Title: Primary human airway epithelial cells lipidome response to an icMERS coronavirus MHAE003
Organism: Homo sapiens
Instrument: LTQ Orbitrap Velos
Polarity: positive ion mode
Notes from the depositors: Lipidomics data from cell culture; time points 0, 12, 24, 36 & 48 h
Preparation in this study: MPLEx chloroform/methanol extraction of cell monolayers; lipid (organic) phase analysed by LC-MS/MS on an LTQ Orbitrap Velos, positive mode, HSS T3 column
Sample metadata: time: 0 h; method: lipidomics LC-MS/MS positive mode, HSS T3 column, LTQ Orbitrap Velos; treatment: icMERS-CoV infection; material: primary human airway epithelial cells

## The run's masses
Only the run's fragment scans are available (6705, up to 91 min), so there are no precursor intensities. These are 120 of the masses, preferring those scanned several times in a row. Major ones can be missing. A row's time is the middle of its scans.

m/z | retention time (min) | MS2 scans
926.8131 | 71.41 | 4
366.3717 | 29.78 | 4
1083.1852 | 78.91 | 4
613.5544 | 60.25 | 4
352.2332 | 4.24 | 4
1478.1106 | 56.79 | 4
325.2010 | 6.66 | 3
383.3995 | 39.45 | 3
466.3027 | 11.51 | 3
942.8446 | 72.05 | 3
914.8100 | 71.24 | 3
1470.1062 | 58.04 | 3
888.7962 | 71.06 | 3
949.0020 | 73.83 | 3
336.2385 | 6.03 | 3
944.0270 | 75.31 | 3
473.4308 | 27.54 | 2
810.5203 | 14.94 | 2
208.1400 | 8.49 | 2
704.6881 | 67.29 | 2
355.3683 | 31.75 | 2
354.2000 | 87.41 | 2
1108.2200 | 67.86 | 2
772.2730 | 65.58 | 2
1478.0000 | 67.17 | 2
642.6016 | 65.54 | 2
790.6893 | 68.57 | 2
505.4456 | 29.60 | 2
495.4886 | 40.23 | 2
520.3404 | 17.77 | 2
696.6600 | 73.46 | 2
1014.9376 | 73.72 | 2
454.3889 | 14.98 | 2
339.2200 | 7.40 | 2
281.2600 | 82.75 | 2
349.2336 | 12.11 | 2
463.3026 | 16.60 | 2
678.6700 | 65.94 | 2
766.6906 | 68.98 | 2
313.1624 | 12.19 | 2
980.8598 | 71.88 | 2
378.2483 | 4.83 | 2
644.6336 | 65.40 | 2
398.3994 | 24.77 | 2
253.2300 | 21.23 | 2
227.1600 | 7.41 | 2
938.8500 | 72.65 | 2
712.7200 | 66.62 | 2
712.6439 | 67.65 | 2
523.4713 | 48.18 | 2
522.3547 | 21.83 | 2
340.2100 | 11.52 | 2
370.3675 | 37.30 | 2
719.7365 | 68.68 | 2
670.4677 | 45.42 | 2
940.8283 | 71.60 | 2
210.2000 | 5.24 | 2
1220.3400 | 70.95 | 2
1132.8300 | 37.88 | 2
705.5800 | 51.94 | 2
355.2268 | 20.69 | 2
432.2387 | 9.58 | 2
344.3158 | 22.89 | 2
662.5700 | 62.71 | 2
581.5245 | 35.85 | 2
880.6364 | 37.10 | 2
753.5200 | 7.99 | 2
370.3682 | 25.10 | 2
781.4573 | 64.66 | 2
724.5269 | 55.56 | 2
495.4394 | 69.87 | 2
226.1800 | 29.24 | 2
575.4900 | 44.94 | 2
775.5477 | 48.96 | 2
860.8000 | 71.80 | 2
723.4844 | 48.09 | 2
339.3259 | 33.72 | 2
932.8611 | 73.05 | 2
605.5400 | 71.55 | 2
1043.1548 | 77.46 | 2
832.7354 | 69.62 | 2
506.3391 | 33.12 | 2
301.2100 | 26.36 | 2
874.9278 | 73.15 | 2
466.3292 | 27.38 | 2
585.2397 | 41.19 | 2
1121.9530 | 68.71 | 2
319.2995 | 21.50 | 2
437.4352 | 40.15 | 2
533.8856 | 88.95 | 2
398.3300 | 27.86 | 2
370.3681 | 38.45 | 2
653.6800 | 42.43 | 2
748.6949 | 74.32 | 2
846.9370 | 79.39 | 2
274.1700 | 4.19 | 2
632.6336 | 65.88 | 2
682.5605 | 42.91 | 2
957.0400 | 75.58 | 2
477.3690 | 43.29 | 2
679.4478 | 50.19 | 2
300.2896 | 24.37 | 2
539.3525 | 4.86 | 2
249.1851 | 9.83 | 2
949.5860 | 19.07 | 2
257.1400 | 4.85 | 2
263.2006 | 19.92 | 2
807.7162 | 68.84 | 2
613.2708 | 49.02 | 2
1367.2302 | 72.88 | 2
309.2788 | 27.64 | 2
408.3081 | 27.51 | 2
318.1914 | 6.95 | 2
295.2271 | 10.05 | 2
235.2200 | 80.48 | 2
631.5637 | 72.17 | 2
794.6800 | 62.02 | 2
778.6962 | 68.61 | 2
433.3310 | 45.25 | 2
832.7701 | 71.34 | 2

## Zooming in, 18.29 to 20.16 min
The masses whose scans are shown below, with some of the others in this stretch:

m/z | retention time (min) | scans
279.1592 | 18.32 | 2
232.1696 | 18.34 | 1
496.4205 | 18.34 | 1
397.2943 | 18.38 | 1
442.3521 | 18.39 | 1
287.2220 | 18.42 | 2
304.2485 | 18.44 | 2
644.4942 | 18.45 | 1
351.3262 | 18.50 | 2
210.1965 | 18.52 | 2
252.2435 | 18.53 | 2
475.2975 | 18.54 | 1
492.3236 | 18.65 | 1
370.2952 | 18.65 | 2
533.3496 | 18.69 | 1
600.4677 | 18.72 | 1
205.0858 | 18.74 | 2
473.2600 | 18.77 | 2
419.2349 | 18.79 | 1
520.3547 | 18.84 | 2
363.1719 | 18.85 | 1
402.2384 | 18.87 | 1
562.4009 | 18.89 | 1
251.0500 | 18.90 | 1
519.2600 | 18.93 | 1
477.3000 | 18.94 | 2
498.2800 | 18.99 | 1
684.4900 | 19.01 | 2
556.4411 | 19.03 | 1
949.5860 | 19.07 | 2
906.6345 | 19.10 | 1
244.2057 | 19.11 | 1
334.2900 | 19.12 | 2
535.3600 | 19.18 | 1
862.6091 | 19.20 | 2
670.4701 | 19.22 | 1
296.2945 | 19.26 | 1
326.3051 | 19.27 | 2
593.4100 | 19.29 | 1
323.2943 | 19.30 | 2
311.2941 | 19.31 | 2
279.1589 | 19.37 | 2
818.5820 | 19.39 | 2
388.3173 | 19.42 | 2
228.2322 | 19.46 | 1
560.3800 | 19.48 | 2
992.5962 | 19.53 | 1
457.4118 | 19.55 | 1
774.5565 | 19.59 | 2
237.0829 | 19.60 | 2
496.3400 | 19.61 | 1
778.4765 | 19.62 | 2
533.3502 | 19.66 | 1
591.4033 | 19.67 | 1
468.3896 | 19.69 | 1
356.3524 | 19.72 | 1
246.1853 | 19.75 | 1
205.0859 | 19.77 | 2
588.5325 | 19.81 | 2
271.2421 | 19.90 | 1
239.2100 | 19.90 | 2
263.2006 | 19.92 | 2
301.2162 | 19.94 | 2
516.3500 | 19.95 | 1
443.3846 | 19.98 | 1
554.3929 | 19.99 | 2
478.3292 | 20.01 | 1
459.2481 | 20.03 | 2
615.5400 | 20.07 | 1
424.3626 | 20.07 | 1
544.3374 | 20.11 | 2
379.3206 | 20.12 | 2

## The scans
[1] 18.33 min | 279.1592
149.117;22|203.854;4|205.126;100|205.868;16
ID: Ion formula probably C16H23O4+. Much of the strong signal is not assigned to this ion.

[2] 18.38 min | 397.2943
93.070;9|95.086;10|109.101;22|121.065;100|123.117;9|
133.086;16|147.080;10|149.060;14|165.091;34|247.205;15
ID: Tentatively nonoxynol 4, CCCCCCCCCc1ccc(OCCOCCOCCOCCO)cc1 or a related isomer (C23H40O5, [M+H]+). Estimated probability 0.51.
Peaks:
  93.070 C7H9+
  95.086 C7H11+
  109.101 C8H13+
  121.065 C8H9O+
  123.117 C9H15+
  147.080 C10H11O+
  149.060 C9H9O2+
  165.091 C10H13O2+
  247.205 C17H27O+
Possible structures for C23H40O5 [M+H]+ (probability):
  nonoxynol 4, CCCCCCCCCc1ccc(OCCOCCOCCOCCO)cc1 0.08
  CCCCCCC(C)(C)c1ccc(OCCOCCOCCOCCO)cc1 0.06
  something else 0.86

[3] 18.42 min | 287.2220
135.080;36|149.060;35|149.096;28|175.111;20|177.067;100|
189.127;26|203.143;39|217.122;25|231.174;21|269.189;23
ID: Not annotated.

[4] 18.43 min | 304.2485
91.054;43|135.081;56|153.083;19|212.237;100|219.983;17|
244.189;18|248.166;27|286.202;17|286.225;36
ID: Low-mass fragments fit 91.054 C7H7+. Possible markers: 91.054 (benzyl or tropylium). Candidate ion formulas, none certain: C16H34NO4+, score 0.36.

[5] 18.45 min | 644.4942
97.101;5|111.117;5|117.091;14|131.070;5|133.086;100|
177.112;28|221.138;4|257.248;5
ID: Tentatively CCCCCCCCCCCCOCCOCCOCCOCCOCCOCCOCCOCCOCCOCCO or a related isomer (C32H66O11, [M+NH4]+). Estimated probability 0.70. Likely class: Organooxygen compounds.
Peaks:
  97.101 C7H13+
  111.117 C8H15+
  117.091 C6H13O2+
  131.070 C6H11O3+
  133.086 C6H13O3+
  177.112 C8H17O4+
  221.138 C10H21O5+
  257.248 C16H33O2+

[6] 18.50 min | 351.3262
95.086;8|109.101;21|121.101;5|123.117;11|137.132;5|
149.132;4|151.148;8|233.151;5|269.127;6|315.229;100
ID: Ion formula probably C23H43O2+. This scan alone may not settle the call.

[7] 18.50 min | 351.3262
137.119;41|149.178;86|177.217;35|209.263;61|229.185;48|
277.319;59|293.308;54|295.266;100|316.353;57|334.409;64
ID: Ion formula probably C23H43O2+. This scan alone may not settle the call.

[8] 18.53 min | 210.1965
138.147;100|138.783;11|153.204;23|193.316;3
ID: The ion is C12H24N3+. This scan alone may not settle the call. Much of the strong signal is not assigned to this ion.

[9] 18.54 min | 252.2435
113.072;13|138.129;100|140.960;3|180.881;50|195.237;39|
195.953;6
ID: Ion formula probably C15H30N3+. This scan alone may not settle the call. Much of the strong signal is not assigned to this ion.

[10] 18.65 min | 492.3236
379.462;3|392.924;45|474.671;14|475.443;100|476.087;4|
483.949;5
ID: Ion formula probably C28H47NO4P+. This scan alone may not settle the call. Much of the strong signal is not assigned to this ion.

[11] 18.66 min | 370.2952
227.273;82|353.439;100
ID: The ion is C21H40NO4+. This scan alone may not settle the call. Much of the strong signal is not assigned to this ion.

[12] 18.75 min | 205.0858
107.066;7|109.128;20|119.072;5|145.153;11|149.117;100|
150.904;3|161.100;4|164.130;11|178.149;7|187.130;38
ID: The ion is C12H13O3+. This scan alone may not settle the call. Much of the strong signal is not assigned to this ion.

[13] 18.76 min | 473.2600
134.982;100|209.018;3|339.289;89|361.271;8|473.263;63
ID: Tentatively CCCCCCCCC=CCCCCCCCC(=O)OCC(O)COP(=O)(O)OC or a related isomer (C22H43O7P, [M+Na]+). Estimated probability 0.54. Likely class: Glycerophospholipids.
Peaks:
  134.982 CH5NaO4P+
  361.271 C21H38NaO3+
  473.263 C22H43NaO7P+ precursor

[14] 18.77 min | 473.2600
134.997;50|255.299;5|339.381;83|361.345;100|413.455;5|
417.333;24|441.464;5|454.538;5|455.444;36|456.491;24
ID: The ion is C22H43NaO7P+. This scan alone may not settle the call. Much of the strong signal is not assigned to this ion.

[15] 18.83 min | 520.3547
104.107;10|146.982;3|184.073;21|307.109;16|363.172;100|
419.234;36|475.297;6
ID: Ion formula probably C30H51NO4P+. Estimated probability 0.75.
Peaks:
  184.073 C5H15NO4P+
  307.109 C16H20O4P+
  363.172 C20H28O4P+
  419.234 C24H36O4P+
  475.297 C28H44O4P+ loss of C2H7N

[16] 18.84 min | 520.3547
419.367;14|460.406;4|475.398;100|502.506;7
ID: Ion formula probably C30H51NO4P+. This scan alone may not settle the call.

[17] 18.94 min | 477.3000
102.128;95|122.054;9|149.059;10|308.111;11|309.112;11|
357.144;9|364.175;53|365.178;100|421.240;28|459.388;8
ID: Losses from the precursor: C4H8 to 421.240. Low-mass fragments fit 102.128 C6H16N+.

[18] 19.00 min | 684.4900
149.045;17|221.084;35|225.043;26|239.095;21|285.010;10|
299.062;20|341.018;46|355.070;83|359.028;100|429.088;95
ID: Likely siloxane background ion. Estimated probability 0.95.

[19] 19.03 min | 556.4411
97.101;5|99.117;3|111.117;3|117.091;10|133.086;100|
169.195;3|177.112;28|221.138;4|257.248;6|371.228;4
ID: Tentatively Octaethylene glycol monododecyl ether, CCCCCCCCCCCCOCCOCCOCCOCCOCCOCCOCCOCCO or a related isomer (C28H58O9, [M+NH4]+). Estimated probability 0.53. Likely class: Organooxygen compounds.
Peaks:
  97.101 C7H13+
  117.091 C6H13O2+
  133.086 C6H13O3+
  177.112 C8H17O4+
  257.248 C16H33O2+
Possible structures for C28H58O9 [M+NH4]+ (probability):
  Octaethylene glycol monododecyl ether, CCCCCCCCCCCCOCCOCCOCCOCCOCCOCCOCCOCCO 0.41
  something else 0.59

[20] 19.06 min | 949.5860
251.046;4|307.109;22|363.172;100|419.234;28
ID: Ion formula probably C56H87O8P2+. Estimated probability 0.68.

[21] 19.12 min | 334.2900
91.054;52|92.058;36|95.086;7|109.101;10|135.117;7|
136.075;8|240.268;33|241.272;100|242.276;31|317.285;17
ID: Low-mass fragments fit 109.101 C8H13+, 95.086 C7H11+, 91.054 C7H7+. Possible markers: 91.054 (benzyl or tropylium).

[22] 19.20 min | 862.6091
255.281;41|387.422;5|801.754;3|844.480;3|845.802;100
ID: Ion formula probably C42H88NO16+. This scan alone may not settle the call. Much of the strong signal is not assigned to this ion.

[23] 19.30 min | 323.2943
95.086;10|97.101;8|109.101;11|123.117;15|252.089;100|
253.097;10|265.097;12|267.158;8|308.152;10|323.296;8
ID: The ion is C21H39O2+. This scan alone may not settle the call.

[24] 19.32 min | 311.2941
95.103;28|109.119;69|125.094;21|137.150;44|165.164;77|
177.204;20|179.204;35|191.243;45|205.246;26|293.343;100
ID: Ion formula probably C20H39O2+. Much of the strong signal is not assigned to this ion.

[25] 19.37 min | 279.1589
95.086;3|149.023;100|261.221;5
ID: Tentatively Dibutyl phthalate, CCCCOC(=O)c1ccccc1C(=O)OCCCC or a related isomer (C16H22O4, [M+H]+). Estimated probability 0.51. Likely class: Benzene and substituted derivatives.
Peaks:
  149.023 C8H5O3+

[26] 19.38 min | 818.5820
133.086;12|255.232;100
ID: [M+NH4]+ of C40H80O15; probably CCCCCCCCCCCCCC(=O)OCCOCCOCCOCCOCCOCCOCCOCCOCCOCCOCCOCCOCCO or a near isomer. Estimated probability 0.77. Likely class: Fatty Acyls.
Peaks:
  133.086 C6H13O3+
  255.232 C16H31O2+

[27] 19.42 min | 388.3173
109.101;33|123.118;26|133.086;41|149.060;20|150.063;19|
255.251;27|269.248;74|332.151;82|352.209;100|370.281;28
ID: Low-mass fragments fit 123.118 C9H15+, 109.101 C8H13+.

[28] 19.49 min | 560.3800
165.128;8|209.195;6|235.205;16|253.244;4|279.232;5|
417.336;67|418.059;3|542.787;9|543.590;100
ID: Ion formula probably C29H54NO9+. This scan alone may not settle the call. Much of the strong signal is not assigned to this ion.

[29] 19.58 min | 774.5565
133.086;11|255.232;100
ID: Tentatively CCCCCCCCCCCCCC(=O)OCCOCCOCCOCCOCCOCCOCCOCCOCCOCCOCCOCCO or a related isomer (C38H76O14, [M+NH4]+). Estimated probability 0.51.
Peaks:
  133.086 C6H13O3+
  255.232 C16H31O2+

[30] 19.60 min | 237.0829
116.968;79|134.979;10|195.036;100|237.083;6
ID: Likely inorganic or metal-containing ion. Estimated probability 0.93.

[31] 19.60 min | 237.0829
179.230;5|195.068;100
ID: Likely inorganic or metal-containing ion. This scan alone may not settle the call. Estimated probability 0.91.

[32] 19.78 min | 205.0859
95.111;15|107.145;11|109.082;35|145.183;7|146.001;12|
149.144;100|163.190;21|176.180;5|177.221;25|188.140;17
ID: The ion is C12H13O3+. This scan alone may not settle the call. Much of the strong signal is not assigned to this ion.

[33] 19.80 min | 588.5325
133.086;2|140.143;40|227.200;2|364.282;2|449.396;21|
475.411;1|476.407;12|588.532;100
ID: Candidate ion formulas, none certain: C38H70NO3+, score 0.67. Top candidate: [M+H]+ of C38H69NO3. Under C38H70NO3+: assigned product ions: 476.407 C30H54NO3+, 449.396 C29H53O3+, 364.282 C22H38NO3+, 227.200 C14H27O2+, 140.143 C9H18N+.

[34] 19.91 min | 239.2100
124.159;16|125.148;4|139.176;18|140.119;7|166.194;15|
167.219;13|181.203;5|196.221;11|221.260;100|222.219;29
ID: The ion is C14H27N2O+. This scan alone may not settle the call. Much of the strong signal is not assigned to this ion.

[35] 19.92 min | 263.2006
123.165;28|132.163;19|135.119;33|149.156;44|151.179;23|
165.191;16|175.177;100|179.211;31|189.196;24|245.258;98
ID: The ion is C17H27O2+. This scan alone may not settle the call. Much of the strong signal is not assigned to this ion.

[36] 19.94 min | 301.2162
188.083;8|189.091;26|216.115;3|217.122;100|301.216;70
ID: C20H29O2+; most likely C20H28O2 as [M+H]+. No structure assigned. Estimated probability 0.86.
Peaks:
  189.091 C12H13O2+
  217.122 C14H17O2+ loss of C6H12
  301.216 C20H29O2+ precursor

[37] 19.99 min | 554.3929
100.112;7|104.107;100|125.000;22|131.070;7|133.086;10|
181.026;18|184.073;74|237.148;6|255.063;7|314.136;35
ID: Low-mass fragments fit 104.107 C5H14NO+, 100.112 C6H14N+. Possible markers: 104.107 (choline).

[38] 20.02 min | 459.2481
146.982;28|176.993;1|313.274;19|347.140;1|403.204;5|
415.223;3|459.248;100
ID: Tentatively C=COP(=O)(O)OCC(O)COC(=O)CCCCCCCCCCCCCCC or a related isomer (C21H41O7P, [M+Na]+). Estimated probability 0.50. Likely class: Glycerophospholipids.
Peaks:
  146.982 C2H5NaO4P+
  313.274 C19H37O3+
  459.248 C21H41NaO7P+ precursor
Possible structures for C21H41O7P [M+Na]+ (probability):
  C=COP(=O)(O)OCC(O)COC(=O)CCCCCCCCCCCCCCC 0.25
  CCCCCCCCCCCCCCCC(=O)OCC(O)COP1(=O)OCCO1 (in silico) 0.10
  something else 0.65

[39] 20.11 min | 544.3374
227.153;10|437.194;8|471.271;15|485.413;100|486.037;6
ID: The ion is C26H52NNaO7P+. This scan alone may not settle the call. Much of the strong signal is not assigned to this ion.

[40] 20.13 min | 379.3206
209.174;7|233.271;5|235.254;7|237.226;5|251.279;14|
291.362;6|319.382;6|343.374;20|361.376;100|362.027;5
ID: The ion is C24H43O3+. This scan alone may not settle the call. Much of the strong signal is not assigned to this ion.

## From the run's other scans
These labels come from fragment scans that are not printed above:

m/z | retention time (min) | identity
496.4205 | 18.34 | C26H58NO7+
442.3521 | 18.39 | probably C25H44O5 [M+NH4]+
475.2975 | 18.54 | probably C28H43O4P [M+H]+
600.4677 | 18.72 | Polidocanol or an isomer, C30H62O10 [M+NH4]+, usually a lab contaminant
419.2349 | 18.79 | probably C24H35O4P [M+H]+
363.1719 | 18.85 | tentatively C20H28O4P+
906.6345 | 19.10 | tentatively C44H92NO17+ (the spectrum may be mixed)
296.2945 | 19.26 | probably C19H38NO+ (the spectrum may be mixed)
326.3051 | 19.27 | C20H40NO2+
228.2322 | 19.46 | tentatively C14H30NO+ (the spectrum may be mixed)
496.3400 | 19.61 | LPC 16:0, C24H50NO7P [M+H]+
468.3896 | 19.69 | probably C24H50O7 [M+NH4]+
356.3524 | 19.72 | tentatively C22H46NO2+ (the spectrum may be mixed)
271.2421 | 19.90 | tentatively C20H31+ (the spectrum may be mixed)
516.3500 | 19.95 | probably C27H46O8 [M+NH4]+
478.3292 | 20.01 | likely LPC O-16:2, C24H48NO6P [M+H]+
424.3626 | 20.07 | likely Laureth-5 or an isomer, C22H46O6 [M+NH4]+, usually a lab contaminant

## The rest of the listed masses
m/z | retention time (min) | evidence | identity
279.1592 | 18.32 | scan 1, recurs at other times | tentatively C16H23O4+ (the spectrum may be mixed) (perhaps background, or a peak's tail)
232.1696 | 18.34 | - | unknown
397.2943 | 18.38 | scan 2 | tentatively nonoxynol 4 or an isomer, C23H40O5 [M+H]+, usually a lab contaminant
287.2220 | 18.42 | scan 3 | unknown
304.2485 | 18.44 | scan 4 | unknown
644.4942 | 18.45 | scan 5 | tentatively CCCCCCCCCCCCOCCOCCOCCOCCOCCOCCOCCOCCOCCOCCO or an isomer, C32H66O11 [M+NH4]+, usually a lab contaminant
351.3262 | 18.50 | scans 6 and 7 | tentatively C23H43O2+
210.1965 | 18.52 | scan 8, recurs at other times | probably C12H24N3+ (the spectrum may be mixed) (perhaps background, or a peak's tail)
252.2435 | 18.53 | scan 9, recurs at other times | tentatively C15H30N3+ (the spectrum may be mixed) (perhaps background, or a peak's tail)
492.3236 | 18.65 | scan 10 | tentatively C28H47NO4P+ (the spectrum may be mixed)
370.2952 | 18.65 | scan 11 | probably C21H40NO4+ (the spectrum may be mixed)
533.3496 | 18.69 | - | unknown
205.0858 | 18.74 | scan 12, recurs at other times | probably C12H13O3+ (the spectrum may be mixed) (perhaps background, or a peak's tail)
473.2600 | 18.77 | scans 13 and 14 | tentatively CCCCCCCCC=CCCCCCCCC(=O)OCC(O)COP(=O)(O)OC or an isomer, C22H43O7P [M+Na]+
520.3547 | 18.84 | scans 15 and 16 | tentatively C30H51NO4P+
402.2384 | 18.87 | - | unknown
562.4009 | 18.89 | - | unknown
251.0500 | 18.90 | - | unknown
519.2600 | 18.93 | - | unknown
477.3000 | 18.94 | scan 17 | unknown
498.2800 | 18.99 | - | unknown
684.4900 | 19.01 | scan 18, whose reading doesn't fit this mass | unknown
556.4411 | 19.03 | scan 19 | tentatively Octaethylene glycol monododecyl ether or an isomer, C28H58O9 [M+NH4]+, usually a lab contaminant
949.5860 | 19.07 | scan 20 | tentatively C56H87O8P2+
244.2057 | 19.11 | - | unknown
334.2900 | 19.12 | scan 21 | unknown
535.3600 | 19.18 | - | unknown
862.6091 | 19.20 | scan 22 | tentatively C42H88NO16+ (the spectrum may be mixed)
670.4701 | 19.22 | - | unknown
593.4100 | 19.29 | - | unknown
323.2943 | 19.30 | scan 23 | probably C21H39O2+
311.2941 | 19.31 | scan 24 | tentatively C20H39O2+ (the spectrum may be mixed)
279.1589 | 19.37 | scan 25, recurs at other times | tentatively Dibutyl phthalate or an isomer, C16H22O4 [M+H]+, usually a lab contaminant (perhaps background, or a peak's tail)
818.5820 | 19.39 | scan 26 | likely CCCCCCCCCCCCCC(=O)OCCOCCOCCOCCOCCOCCOCCOCCOCCOCCOCCOCCOCCO or an isomer, C40H80O15 [M+NH4]+, usually a lab contaminant
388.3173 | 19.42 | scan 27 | unknown
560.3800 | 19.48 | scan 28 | tentatively C29H54NO9+ (the spectrum may be mixed)
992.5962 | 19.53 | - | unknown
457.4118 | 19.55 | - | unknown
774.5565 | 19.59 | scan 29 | tentatively CCCCCCCCCCCCCC(=O)OCCOCCOCCOCCOCCOCCOCCOCCOCCOCCOCCOCCO or an isomer, C38H76O14 [M+NH4]+, usually a lab contaminant
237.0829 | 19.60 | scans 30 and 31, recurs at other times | probably an inorganic or metal-containing ion (perhaps background, or a peak's tail)
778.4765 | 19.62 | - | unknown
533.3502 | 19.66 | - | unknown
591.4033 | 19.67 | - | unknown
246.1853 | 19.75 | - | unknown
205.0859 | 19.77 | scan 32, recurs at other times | probably C12H13O3+ (the spectrum may be mixed) (perhaps background, or a peak's tail)
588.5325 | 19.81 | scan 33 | unknown
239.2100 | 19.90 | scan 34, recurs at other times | probably C14H27N2O+ (the spectrum may be mixed) (perhaps background, or a peak's tail)
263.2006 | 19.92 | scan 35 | probably C17H27O2+ (the spectrum may be mixed)
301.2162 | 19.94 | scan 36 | probably C20H28O2 [M+H]+
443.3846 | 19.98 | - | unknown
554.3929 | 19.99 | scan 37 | unknown
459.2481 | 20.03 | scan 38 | tentatively C=COP(=O)(O)OCC(O)COC(=O)CCCCCCCCCCCCCCC or an isomer, C21H41O7P [M+Na]+
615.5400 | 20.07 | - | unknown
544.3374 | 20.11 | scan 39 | probably C26H52NNaO7P+ (the spectrum may be mixed)
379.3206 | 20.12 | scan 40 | probably C24H43O3+ (the spectrum may be mixed)